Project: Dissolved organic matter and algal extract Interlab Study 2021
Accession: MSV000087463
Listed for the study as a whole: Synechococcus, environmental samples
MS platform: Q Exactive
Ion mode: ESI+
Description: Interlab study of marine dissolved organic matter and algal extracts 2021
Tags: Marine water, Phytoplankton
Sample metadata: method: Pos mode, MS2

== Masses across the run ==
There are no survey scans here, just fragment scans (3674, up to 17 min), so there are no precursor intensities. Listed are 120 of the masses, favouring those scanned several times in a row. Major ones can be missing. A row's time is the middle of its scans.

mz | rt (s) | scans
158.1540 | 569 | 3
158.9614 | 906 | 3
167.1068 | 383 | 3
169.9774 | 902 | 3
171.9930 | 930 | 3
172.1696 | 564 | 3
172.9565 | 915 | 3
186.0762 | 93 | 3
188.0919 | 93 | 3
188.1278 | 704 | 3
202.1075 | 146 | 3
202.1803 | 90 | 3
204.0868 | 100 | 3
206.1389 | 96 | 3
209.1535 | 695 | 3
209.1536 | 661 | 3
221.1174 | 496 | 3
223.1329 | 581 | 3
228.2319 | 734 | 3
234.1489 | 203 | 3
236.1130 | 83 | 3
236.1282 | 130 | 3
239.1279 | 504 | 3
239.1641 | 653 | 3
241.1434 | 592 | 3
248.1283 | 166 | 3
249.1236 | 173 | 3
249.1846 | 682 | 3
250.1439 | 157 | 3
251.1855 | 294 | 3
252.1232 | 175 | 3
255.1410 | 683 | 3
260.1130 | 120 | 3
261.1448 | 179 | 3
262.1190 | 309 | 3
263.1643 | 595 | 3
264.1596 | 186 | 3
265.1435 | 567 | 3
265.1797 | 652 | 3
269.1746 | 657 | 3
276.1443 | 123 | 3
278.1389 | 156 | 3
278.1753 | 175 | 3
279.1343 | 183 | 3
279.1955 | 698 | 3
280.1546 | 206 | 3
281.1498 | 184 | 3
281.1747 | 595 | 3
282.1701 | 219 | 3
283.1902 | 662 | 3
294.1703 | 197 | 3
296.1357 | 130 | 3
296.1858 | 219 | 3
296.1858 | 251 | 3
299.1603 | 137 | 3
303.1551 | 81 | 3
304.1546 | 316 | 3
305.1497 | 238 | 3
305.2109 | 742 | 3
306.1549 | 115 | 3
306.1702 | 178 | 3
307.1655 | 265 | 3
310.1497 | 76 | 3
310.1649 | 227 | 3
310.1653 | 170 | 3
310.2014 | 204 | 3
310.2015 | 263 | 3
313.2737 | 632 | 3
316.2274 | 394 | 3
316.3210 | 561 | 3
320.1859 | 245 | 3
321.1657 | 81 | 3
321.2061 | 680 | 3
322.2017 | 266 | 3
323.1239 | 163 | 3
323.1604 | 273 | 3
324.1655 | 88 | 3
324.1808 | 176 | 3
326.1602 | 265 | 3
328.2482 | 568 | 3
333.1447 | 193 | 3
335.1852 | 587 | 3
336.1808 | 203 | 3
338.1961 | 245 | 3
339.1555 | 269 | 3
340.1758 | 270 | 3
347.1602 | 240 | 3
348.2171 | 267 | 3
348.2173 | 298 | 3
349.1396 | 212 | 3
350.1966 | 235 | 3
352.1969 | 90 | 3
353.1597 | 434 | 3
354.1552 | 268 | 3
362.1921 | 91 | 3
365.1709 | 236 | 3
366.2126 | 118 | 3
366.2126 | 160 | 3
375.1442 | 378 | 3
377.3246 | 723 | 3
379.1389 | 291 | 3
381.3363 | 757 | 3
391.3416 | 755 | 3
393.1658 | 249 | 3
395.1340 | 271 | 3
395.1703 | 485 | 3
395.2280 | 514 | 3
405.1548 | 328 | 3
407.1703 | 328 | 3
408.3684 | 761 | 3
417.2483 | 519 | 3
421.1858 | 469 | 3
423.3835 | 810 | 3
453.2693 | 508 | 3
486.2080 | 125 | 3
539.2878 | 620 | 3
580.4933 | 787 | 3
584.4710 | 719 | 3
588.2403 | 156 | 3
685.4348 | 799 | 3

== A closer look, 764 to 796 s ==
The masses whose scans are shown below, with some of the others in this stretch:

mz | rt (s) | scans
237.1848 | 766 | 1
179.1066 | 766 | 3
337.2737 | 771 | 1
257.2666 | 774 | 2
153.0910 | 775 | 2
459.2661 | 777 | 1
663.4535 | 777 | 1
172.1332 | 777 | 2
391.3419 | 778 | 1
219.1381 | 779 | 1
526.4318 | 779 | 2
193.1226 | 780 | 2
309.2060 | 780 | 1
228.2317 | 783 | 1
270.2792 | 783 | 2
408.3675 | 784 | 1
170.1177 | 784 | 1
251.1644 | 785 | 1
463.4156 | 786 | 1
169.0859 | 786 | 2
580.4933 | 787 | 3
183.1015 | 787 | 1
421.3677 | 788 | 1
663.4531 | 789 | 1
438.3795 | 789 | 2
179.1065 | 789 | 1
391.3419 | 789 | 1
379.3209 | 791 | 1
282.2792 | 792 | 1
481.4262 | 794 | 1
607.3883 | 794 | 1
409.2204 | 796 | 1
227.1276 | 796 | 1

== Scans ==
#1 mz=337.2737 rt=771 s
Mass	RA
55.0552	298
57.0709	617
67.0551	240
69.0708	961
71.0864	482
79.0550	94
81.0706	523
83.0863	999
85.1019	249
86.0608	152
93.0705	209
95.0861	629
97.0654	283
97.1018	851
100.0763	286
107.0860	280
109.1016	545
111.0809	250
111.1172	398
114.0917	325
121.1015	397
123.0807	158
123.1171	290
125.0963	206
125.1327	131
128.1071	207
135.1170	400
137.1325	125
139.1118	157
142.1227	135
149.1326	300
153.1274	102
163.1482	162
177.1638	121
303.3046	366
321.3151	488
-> Composition C21H37O3+; not identified further. Estimated probability 0.95.
Fragment ions: 55.0552 C4H7+ | 57.0709 C4H9+ | 67.0551 C5H7+ | 69.0708 C5H9+ | 71.0864 C5H11+ | 79.0550 C6H7+ | 81.0706 C6H9+ | 83.0863 C6H11+ | 85.1019 C6H13+ | 93.0705 C7H9+ | 95.0861 C7H11+ | 97.0654 C6H9O+ | 97.1018 C7H13+ | 107.0860 C8H11+ | 109.1016 C8H13+ | 111.0809 C7H11O+ | 111.1172 C8H15+ | 123.1171 C9H15+ | 125.0963 C8H13O+ | 125.1327 C9H17+ | 135.1170 C10H15+ | 137.1325 C10H17+ | 139.1118 C9H15O+ | 149.1326 C11H17+ | 153.1274 C10H17O+ | 163.1482 C12H19+ | 177.1638 C13H21+

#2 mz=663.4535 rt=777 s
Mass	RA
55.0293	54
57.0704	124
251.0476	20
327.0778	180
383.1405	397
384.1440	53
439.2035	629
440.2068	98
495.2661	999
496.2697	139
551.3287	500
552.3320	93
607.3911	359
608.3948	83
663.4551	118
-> Level 2: Tris(2,4-di-tert-butylphenyl)phosphate | C42H63O4P | [M+H]+ | CC(C)(C)c1ccc(OP(=O)(Oc2ccc(C(C)(C)C)cc2C(C)(C)C)Oc2ccc(C(C)(C)C)cc2C(C)(C)C)c(C(C)(C)C)c1.
Fragment ions: 327.0778 C18H16O4P+ | 383.1405 C22H24O4P+ | 439.2035 C26H32O4P+ | 495.2661 C30H40O4P+ | 551.3287 C34H48O4P+ | 607.3911 C38H56O4P+ | 663.4551 C42H64O4P+ precursor

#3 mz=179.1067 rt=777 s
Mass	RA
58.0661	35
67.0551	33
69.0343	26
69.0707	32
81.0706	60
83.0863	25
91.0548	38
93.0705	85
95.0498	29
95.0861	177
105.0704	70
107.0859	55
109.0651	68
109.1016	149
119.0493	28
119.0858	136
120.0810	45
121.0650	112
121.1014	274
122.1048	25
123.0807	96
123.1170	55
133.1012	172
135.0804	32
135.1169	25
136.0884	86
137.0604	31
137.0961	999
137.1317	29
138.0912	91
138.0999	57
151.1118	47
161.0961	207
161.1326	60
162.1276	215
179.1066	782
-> Composition C11H15O2+; not identified further. Estimated probability 1.00. Class: Organooxygen compounds.
Fragment ions: 81.0706 C6H9+ | 93.0705 C7H9+ | 95.0861 C7H11+ | 105.0704 C8H9+ | 107.0859 C8H11+ | 109.0651 C7H9O+ | 109.1016 C8H13+ | 119.0858 C9H11+ | 121.0650 C8H9O+ | 123.1170 C9H15+ | 137.0961 C9H13O+ | 151.1118 C10H15O+ | 161.0961 C11H13O+ | 179.1066 C11H15O2+ precursor

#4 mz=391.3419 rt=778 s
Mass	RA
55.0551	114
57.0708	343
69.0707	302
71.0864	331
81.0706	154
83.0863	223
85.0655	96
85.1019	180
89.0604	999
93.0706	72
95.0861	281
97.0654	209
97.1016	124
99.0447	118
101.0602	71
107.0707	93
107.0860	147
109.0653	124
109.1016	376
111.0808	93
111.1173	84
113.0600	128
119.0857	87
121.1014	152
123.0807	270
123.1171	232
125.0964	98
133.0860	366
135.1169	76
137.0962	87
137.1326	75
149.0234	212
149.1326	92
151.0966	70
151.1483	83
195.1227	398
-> Likely formula C22H46O5 ([M+H]+, ion C22H47O5+). Estimated probability 0.96.
Ranked candidates for C22H46O5 [M+H]+: 2-[2-[2-(2-tetradecoxyethoxy)ethoxy]ethoxy]ethanol, CCCCCCCCCCCCCCOCCOCCOCCOCCO 27% | other 73%
Fragment ions: 55.0551 C4H7+ | 57.0708 C4H9+ | 69.0707 C5H9+ | 71.0864 C5H11+ | 81.0706 C6H9+ | 83.0863 C6H11+ | 85.0655 C5H9O+ | 85.1019 C6H13+ | 93.0706 C7H9+ | 95.0861 C7H11+ | 97.0654 C6H9O+ | 97.1016 C7H13+ | 99.0447 C5H7O2+ | 101.0602 C5H9O2+ | 107.0707 C4H11O3+ | 107.0860 C8H11+ | 109.0653 C7H9O+ | 109.1016 C8H13+ | 111.0808 C7H11O+ | 111.1173 C8H15+ | 113.0600 C6H9O2+ | 119.0857 C9H11+ | 123.1171 C9H15+ | 125.0964 C8H13O+ | 135.1169 C10H15+ | 137.0962 C9H13O+ | 137.1326 C10H17+ | 149.1326 C11H17+ | 151.0966 C6H15O4+ | 151.1483 C11H19+ | 195.1227 C8H19O5+

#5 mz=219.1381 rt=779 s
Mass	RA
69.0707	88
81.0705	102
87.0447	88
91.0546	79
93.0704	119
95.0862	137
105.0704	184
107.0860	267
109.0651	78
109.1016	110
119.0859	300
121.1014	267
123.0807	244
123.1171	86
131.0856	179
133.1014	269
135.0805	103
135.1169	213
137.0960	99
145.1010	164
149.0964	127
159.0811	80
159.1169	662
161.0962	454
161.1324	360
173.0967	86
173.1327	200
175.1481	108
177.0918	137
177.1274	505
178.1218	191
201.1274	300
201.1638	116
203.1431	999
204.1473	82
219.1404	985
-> Composition C14H19O2+; not identified further. Estimated probability 1.00.
Fragment ions: 69.0707 C5H9+ | 81.0705 C6H9+ | 87.0447 C4H7O2+ | 91.0546 C7H7+ | 93.0704 C7H9+ | 95.0862 C7H11+ | 105.0704 C8H9+ | 107.0860 C8H11+ | 109.0651 C7H9O+ | 109.1016 C8H13+ | 119.0859 C9H11+ | 123.1171 C9H15+ | 131.0856 C10H11+ | 135.0805 C9H11O+ | 135.1169 C10H15+ | 137.0960 C9H13O+ | 145.1010 C11H13+ | 149.0964 C10H13O+ | 159.0811 C11H11O+ | 159.1169 C12H15+ | 161.0962 C11H13O+ | 161.1324 C12H17+ | 173.0967 C12H13O+ | 173.1327 C13H17+ | 175.1481 C13H19+ | 177.0918 C11H13O2+ | 177.1274 C12H17O+ | 201.1274 C14H17O+ | 219.1404 C14H19O2+ precursor

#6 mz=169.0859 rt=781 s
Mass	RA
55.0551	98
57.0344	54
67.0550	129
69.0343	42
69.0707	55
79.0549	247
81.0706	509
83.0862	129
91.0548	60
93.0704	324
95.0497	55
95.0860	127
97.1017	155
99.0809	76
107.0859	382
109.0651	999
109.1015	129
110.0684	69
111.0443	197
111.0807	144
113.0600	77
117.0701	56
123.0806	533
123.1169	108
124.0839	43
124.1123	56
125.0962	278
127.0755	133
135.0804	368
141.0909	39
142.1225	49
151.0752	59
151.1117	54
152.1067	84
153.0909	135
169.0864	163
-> Composition C9H13O3+; not identified further. Estimated probability 0.99.
Fragment ions: 55.0551 C4H7+ | 57.0344 C3H5O+ | 67.0550 C5H7+ | 69.0343 C4H5O+ | 69.0707 C5H9+ | 79.0549 C6H7+ | 81.0706 C6H9+ | 83.0862 C6H11+ | 91.0548 C7H7+ | 93.0704 C7H9+ | 95.0497 C6H7O+ | 95.0860 C7H11+ | 97.1017 C7H13+ | 99.0809 C6H11O+ | 107.0859 C8H11+ | 109.0651 C7H9O+ | 111.0443 C6H7O2+ | 111.0807 C7H11O+ | 113.0600 C6H9O2+ | 125.0962 C8H13O+ | 127.0755 C7H11O2+ | 151.0752 C9H11O2+ | 169.0864 C9H13O3+ precursor

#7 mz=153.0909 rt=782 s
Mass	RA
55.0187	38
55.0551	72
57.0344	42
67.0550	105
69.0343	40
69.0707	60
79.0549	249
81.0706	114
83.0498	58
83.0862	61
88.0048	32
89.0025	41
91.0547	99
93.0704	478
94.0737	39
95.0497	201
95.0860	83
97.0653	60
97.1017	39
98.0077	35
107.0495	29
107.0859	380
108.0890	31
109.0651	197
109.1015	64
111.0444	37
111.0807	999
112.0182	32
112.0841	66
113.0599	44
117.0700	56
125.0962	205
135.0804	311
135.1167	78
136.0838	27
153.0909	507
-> Composition C9H13O2+; not identified further. Estimated probability 1.00.
Fragment ions: 55.0551 C4H7+ | 57.0344 C3H5O+ | 67.0550 C5H7+ | 69.0343 C4H5O+ | 69.0707 C5H9+ | 79.0549 C6H7+ | 81.0706 C6H9+ | 83.0498 C5H7O+ | 83.0862 C6H11+ | 91.0547 C7H7+ | 93.0704 C7H9+ | 95.0497 C6H7O+ | 95.0860 C7H11+ | 97.0653 C6H9O+ | 107.0859 C8H11+ | 109.0651 C7H9O+ | 109.1015 C8H13+ | 111.0807 C7H11O+ | 113.0599 C6H9O2+ | 117.0700 C9H9+ | 125.0962 C8H13O+ | 135.0804 C9H11O+ | 153.0909 C9H13O2+ precursor

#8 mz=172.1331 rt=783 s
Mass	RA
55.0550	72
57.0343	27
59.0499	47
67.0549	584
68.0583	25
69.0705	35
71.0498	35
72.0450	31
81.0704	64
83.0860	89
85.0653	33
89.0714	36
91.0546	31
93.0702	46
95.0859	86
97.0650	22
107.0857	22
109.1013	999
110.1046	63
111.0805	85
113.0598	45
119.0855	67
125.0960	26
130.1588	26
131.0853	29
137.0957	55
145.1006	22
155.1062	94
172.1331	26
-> Composition C9H18NO2+; not identified further. Estimated probability 1.00.
Fragment ions: 55.0550 C4H7+ | 59.0499 C3H7O+ | 67.0549 C5H7+ | 81.0704 C6H9+ | 83.0860 C6H11+ | 93.0702 C7H9+ | 95.0859 C7H11+ | 109.1013 C8H13+ | 111.0805 C7H11O+ | 113.0598 C6H9O2+ | 119.0855 C9H11+ | 137.0957 C9H13O+ | 155.1062 C9H15O2+ | 172.1331 C9H18NO2+ precursor

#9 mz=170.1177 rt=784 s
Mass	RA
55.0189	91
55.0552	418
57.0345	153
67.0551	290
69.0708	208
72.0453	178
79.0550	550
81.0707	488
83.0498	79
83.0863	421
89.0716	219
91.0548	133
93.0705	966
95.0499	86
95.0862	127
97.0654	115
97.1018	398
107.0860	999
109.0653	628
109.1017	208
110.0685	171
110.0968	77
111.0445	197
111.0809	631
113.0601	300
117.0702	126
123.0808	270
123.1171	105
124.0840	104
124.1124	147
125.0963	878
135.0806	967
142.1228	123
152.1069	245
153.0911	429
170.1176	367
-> Composition C9H16NO2+; not identified further. Estimated probability 1.00.
Fragment ions: 55.0189 C3H3O+ | 55.0552 C4H7+ | 57.0345 C3H5O+ | 67.0551 C5H7+ | 69.0708 C5H9+ | 72.0453 C3H6NO+ | 79.0550 C6H7+ | 81.0707 C6H9+ | 83.0498 C5H7O+ | 83.0863 C6H11+ | 91.0548 C7H7+ | 93.0705 C7H9+ | 95.0499 C6H7O+ | 95.0862 C7H11+ | 97.0654 C6H9O+ | 97.1018 C7H13+ | 107.0860 C8H11+ | 109.0653 C7H9O+ | 109.1017 C8H13+ | 110.0968 C7H12N+ | 111.0445 C6H7O2+ | 111.0809 C7H11O+ | 113.0601 C6H9O2+ | 117.0702 C9H9+ | 124.1124 C8H14N+ | 125.0963 C8H13O+ | 135.0806 C9H11O+ | 142.1228 C8H16NO+ | 152.1069 C9H14NO+ | 153.0911 C9H13O2+ | 170.1176 C9H16NO2+ precursor

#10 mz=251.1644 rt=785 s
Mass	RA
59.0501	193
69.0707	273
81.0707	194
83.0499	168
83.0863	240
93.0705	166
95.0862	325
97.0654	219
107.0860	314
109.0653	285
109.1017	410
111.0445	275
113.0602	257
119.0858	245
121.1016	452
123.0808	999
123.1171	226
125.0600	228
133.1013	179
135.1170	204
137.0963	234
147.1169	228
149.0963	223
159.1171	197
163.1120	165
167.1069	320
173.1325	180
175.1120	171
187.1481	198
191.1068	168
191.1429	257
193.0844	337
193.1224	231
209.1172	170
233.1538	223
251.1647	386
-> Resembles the [M+H]+ spectrum of Nootkatone (C=C(C)C1CCC2=CC(=O)CC(C)C2(C)C1, m/z 219.1743); the precursor differs by +O2. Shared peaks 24, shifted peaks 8. Likely C15H22O3, observed as [M+H]+. The formula is firmer than the structure.
Fragment ions: 69.0707 C5H9+ | 81.0707 C6H9+ | 83.0499 C5H7O+ | 83.0863 C6H11+ | 93.0705 C7H9+ | 95.0862 C7H11+ | 97.0654 C6H9O+ | 107.0860 C8H11+ | 109.0653 C7H9O+ | 109.1017 C8H13+ | 111.0445 C6H7O2+ | 113.0602 C6H9O2+ | 119.0858 C9H11+ | 123.1171 C9H15+ | 125.0600 C7H9O2+ | 135.1170 C10H15+ | 137.0963 C9H13O+ | 147.1169 C11H15+ | 149.0963 C10H13O+ | 159.1171 C12H15+ | 163.1120 C11H15O+ | 167.1069 C10H15O2+ | 173.1325 C13H17+ | 191.1068 C12H15O2+ | 193.1224 C12H17O2+ | 209.1172 C12H17O3+ | 233.1538 C15H21O2+ | 251.1647 C15H23O3+ precursor

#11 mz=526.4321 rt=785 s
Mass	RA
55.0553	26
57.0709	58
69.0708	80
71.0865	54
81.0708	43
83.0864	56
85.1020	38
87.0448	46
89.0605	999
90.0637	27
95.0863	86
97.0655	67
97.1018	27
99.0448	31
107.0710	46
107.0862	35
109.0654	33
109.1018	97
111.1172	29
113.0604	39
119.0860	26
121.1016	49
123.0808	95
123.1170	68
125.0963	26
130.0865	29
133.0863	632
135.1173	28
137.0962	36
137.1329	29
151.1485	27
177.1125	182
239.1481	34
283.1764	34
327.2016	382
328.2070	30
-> Likely formula C27H56O8 ([M+NH4]+, ion C27H60NO8+). Estimated probability 0.94. Class: Organooxygen compounds.
Ranked candidates for C27H56O8 [M+NH4]+: CCCCCCCCCCCCCOCCOCCOCCOCCOCCOCCOCCO 19% | CCCCCCCCCCCC(C)OCCOCCOCCOCCOCCOCCOCCO (in silico) 10% | other 71%
Fragment ions: 57.0709 C4H9+ | 69.0708 C5H9+ | 71.0865 C5H11+ | 81.0708 C6H9+ | 83.0864 C6H11+ | 87.0448 C4H7O2+ | 95.0863 C7H11+ | 97.0655 C6H9O+ | 107.0710 C4H11O3+ | 109.1018 C8H13+ | 123.1170 C9H15+ | 327.2016 C14H31O8+

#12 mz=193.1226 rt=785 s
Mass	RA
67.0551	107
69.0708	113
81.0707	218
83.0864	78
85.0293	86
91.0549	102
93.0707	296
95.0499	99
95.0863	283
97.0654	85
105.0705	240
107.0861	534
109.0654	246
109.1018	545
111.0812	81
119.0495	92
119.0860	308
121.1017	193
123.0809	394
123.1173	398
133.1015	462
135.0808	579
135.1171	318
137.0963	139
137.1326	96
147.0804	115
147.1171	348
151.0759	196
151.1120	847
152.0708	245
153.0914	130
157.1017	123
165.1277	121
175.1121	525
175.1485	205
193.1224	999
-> Composition C12H17O2+; not identified further. Estimated probability 1.00.
Fragment ions: 67.0551 C5H7+ | 69.0708 C5H9+ | 81.0707 C6H9+ | 83.0864 C6H11+ | 85.0293 C4H5O2+ | 91.0549 C7H7+ | 93.0707 C7H9+ | 95.0499 C6H7O+ | 95.0863 C7H11+ | 97.0654 C6H9O+ | 105.0705 C8H9+ | 107.0861 C8H11+ | 109.0654 C7H9O+ | 109.1018 C8H13+ | 111.0812 C7H11O+ | 119.0495 C8H7O+ | 119.0860 C9H11+ | 123.1173 C9H15+ | 135.0808 C9H11O+ | 135.1171 C10H15+ | 137.0963 C9H13O+ | 137.1326 C10H17+ | 147.0804 C10H11O+ | 147.1171 C11H15+ | 151.0759 C9H11O2+ | 151.1120 C10H15O+ | 153.0914 C9H13O2+ | 157.1017 C12H13+ | 165.1277 C11H17O+ | 175.1121 C12H15O+ | 193.1224 C12H17O2+ precursor

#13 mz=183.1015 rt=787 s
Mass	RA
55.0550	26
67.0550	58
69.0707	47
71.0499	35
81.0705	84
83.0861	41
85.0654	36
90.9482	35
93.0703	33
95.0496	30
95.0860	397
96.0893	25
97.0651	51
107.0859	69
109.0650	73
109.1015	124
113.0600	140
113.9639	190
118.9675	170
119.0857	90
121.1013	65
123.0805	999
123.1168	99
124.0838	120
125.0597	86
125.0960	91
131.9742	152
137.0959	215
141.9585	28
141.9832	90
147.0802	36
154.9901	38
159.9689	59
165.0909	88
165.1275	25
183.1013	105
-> Likely formula C10H14O3 ([M+H]+, ion C10H15O3+). Estimated probability 0.84.
Fragment ions: 67.0550 C5H7+ | 69.0707 C5H9+ | 81.0705 C6H9+ | 83.0861 C6H11+ | 95.0860 C7H11+ | 97.0651 C6H9O+ | 107.0859 C8H11+ | 109.0650 C7H9O+ | 109.1015 C8H13+ | 113.0600 C6H9O2+ | 119.0857 C9H11+ | 125.0597 C7H9O2+ | 125.0960 C8H13O+ | 137.0959 C9H13O+ | 165.0909 C10H13O2+ | 183.1013 C10H15O3+ precursor

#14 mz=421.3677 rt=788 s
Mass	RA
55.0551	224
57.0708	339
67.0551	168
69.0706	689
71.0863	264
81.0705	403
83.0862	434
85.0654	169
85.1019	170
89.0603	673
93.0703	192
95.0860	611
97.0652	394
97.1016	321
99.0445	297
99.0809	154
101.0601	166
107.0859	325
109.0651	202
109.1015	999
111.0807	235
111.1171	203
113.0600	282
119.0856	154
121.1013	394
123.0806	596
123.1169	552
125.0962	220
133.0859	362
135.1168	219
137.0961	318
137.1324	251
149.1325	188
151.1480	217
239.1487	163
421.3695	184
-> Likely formula C27H48O3 ([M+H]+, ion C27H49O3+). Estimated probability 0.75.
Fragment ions: 55.0551 C4H7+ | 57.0708 C4H9+ | 67.0551 C5H7+ | 69.0706 C5H9+ | 71.0863 C5H11+ | 81.0705 C6H9+ | 83.0862 C6H11+ | 85.0654 C5H9O+ | 85.1019 C6H13+ | 93.0703 C7H9+ | 95.0860 C7H11+ | 97.0652 C6H9O+ | 97.1016 C7H13+ | 99.0445 C5H7O2+ | 99.0809 C6H11O+ | 101.0601 C5H9O2+ | 107.0859 C8H11+ | 109.0651 C7H9O+ | 109.1015 C8H13+ | 111.0807 C7H11O+ | 111.1171 C8H15+ | 113.0600 C6H9O2+ | 119.0856 C9H11+ | 123.1169 C9H15+ | 125.0962 C8H13O+ | 135.1168 C10H15+ | 137.0961 C9H13O+ | 137.1324 C10H17+ | 149.1325 C11H17+ | 151.1480 C11H19+ | 421.3695 C27H49O3+ precursor

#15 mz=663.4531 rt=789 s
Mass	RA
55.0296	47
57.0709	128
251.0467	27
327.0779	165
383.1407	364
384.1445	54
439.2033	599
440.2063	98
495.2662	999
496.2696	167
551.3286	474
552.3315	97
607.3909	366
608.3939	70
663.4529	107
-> Tris(2,4-di-tert-butylphenyl)phosphate, C42H63O4P, [M+H]+, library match (level 2). SMILES CC(C)(C)c1ccc(OP(=O)(Oc2ccc(C(C)(C)C)cc2C(C)(C)C)Oc2ccc(C(C)(C)C)cc2C(C)(C)C)c(C(C)(C)C)c1 A positional isomer or stereoisomer could give the same spectrum.
Fragment ions: 327.0779 C18H16O4P+ | 383.1407 C22H24O4P+ | 439.2033 C26H32O4P+ | 495.2662 C30H40O4P+ | 551.3286 C34H48O4P+ | 607.3909 C38H56O4P+ | 663.4529 C42H64O4P+ precursor

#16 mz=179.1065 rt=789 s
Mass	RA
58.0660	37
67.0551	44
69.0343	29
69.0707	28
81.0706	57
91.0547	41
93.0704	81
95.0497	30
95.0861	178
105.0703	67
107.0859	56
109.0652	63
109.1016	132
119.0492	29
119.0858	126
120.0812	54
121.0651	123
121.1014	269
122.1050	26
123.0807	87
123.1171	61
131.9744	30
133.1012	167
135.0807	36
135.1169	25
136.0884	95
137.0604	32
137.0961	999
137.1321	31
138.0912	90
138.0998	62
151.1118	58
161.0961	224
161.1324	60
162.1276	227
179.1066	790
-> Composition C11H15O2+; not identified further. Estimated probability 1.00.
Fragment ions: 67.0551 C5H7+ | 81.0706 C6H9+ | 91.0547 C7H7+ | 93.0704 C7H9+ | 95.0861 C7H11+ | 105.0703 C8H9+ | 107.0859 C8H11+ | 109.0652 C7H9O+ | 109.1016 C8H13+ | 119.0858 C9H11+ | 121.0651 C8H9O+ | 123.1171 C9H15+ | 137.0961 C9H13O+ | 151.1118 C10H15O+ | 161.0961 C11H13O+ | 179.1066 C11H15O2+ precursor

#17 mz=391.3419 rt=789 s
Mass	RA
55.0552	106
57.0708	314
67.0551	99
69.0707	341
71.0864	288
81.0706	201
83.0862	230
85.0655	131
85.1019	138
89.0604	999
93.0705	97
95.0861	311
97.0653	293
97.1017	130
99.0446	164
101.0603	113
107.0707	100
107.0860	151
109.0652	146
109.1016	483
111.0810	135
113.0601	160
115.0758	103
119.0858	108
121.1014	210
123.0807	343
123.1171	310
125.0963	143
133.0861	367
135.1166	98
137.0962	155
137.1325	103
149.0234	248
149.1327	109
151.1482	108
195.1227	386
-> Likely formula C22H46O5 ([M+H]+, ion C22H47O5+). Estimated probability 0.96.
Ranked candidates for C22H46O5 [M+H]+: 2-[2-[2-(2-tetradecoxyethoxy)ethoxy]ethoxy]ethanol, CCCCCCCCCCCCCCOCCOCCOCCOCCO 27% | other 73%
Fragment ions: 55.0552 C4H7+ | 57.0708 C4H9+ | 67.0551 C5H7+ | 69.0707 C5H9+ | 71.0864 C5H11+ | 81.0706 C6H9+ | 83.0862 C6H11+ | 85.0655 C5H9O+ | 85.1019 C6H13+ | 93.0705 C7H9+ | 95.0861 C7H11+ | 97.0653 C6H9O+ | 97.1017 C7H13+ | 99.0446 C5H7O2+ | 101.0603 C5H9O2+ | 107.0707 C4H11O3+ | 107.0860 C8H11+ | 109.0652 C7H9O+ | 109.1016 C8H13+ | 111.0810 C7H11O+ | 113.0601 C6H9O2+ | 115.0758 C6H11O2+ | 119.0858 C9H11+ | 123.1171 C9H15+ | 125.0963 C8H13O+ | 135.1166 C10H15+ | 137.0962 C9H13O+ | 137.1325 C10H17+ | 149.1327 C11H17+ | 151.1482 C11H19+ | 195.1227 C8H19O5+

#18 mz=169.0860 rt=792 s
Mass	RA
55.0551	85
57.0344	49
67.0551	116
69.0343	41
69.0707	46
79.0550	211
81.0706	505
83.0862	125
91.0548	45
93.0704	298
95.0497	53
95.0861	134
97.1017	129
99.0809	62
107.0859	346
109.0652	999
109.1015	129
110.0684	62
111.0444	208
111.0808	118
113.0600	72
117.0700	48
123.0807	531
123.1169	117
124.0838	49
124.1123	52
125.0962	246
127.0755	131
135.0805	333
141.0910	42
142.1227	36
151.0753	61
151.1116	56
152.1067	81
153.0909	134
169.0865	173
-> Composition C9H13O3+; not identified further. Estimated probability 0.99.
Fragment ions: 55.0551 C4H7+ | 57.0344 C3H5O+ | 67.0551 C5H7+ | 69.0343 C4H5O+ | 69.0707 C5H9+ | 79.0550 C6H7+ | 81.0706 C6H9+ | 83.0862 C6H11+ | 91.0548 C7H7+ | 93.0704 C7H9+ | 95.0497 C6H7O+ | 95.0861 C7H11+ | 97.1017 C7H13+ | 99.0809 C6H11O+ | 107.0859 C8H11+ | 109.0652 C7H9O+ | 111.0444 C6H7O2+ | 111.0808 C7H11O+ | 113.0600 C6H9O2+ | 125.0962 C8H13O+ | 127.0755 C7H11O2+ | 141.0910 C8H13O2+ | 151.0753 C9H11O2+ | 169.0865 C9H13O3+ precursor

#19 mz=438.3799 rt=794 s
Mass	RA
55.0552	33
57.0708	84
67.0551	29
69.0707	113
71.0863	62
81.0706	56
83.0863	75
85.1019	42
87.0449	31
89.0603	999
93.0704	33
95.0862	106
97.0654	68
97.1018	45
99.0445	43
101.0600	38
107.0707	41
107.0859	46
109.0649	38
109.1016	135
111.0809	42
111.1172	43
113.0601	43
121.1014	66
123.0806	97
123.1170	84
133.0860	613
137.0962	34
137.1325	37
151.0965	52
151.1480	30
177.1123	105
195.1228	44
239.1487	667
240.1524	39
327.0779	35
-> Likely formula C23H48O6 ([M+NH4]+, ion C23H52NO6+). Estimated probability 0.90. Class: Organooxygen compounds.
Fragment ions: 57.0708 C4H9+ | 69.0707 C5H9+ | 71.0863 C5H11+ | 81.0706 C6H9+ | 83.0863 C6H11+ | 85.1019 C6H13+ | 95.0862 C7H11+ | 97.0654 C6H9O+ | 97.1018 C7H13+ | 99.0445 C5H7O2+ | 107.0707 C4H11O3+ | 107.0859 C8H11+ | 109.1016 C8H13+ | 111.0809 C7H11O+ | 111.1172 C8H15+ | 113.0601 C6H9O2+ | 123.1170 C9H15+ | 151.0965 C6H15O4+ | 195.1228 C8H19O5+ | 239.1487 C10H23O6+

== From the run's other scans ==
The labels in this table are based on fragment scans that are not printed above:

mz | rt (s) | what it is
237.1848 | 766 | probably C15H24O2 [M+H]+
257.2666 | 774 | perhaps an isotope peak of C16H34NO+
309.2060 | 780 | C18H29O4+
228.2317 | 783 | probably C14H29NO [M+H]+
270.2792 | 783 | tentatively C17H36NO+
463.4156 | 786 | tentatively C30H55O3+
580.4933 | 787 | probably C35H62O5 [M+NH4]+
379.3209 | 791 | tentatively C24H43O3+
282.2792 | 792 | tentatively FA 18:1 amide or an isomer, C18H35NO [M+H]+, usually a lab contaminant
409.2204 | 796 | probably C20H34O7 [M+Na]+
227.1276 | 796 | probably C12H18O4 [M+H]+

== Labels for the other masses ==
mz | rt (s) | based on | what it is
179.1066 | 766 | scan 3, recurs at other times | C11H15O2+ (perhaps background, or a peak's tail)
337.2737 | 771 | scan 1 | C21H37O3+
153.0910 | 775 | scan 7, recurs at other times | C9H13O2+ (perhaps background, or a peak's tail)
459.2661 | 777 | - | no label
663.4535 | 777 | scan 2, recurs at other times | putatively Tris(2,4-di-tert-butylphenyl)phosphate, C42H63O4P [M+H]+, usually a lab contaminant (perhaps background, or a peak's tail)
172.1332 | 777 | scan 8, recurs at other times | C9H18NO2+ (perhaps background, or a peak's tail)
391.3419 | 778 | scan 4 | probably C22H46O5 [M+H]+
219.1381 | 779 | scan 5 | C14H19O2+
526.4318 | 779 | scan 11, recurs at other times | probably C27H56O8 [M+NH4]+ (perhaps background, or a peak's tail)
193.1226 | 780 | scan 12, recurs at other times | C12H17O2+ (perhaps background, or a peak's tail)
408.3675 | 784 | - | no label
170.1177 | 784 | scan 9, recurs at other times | C9H16NO2+ (perhaps background, or a peak's tail)
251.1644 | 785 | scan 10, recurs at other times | probably C15H22O3 [M+H]+ (perhaps background, or a peak's tail)
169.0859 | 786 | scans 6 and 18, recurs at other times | C9H13O3+ (perhaps background, or a peak's tail)
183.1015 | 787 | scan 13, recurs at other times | probably C10H14O3 [M+H]+ (perhaps background, or a peak's tail)
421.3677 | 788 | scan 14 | probably C27H48O3 [M+H]+
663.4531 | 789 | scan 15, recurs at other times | putatively Tris(2,4-di-tert-butylphenyl)phosphate, C42H63O4P [M+H]+, usually a lab contaminant (perhaps background, or a peak's tail)
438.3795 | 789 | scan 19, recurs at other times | probably C23H48O6 [M+NH4]+ (perhaps background, or a peak's tail)
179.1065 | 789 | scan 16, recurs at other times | C11H15O2+ (perhaps background, or a peak's tail)
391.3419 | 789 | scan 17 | probably C22H46O5 [M+H]+
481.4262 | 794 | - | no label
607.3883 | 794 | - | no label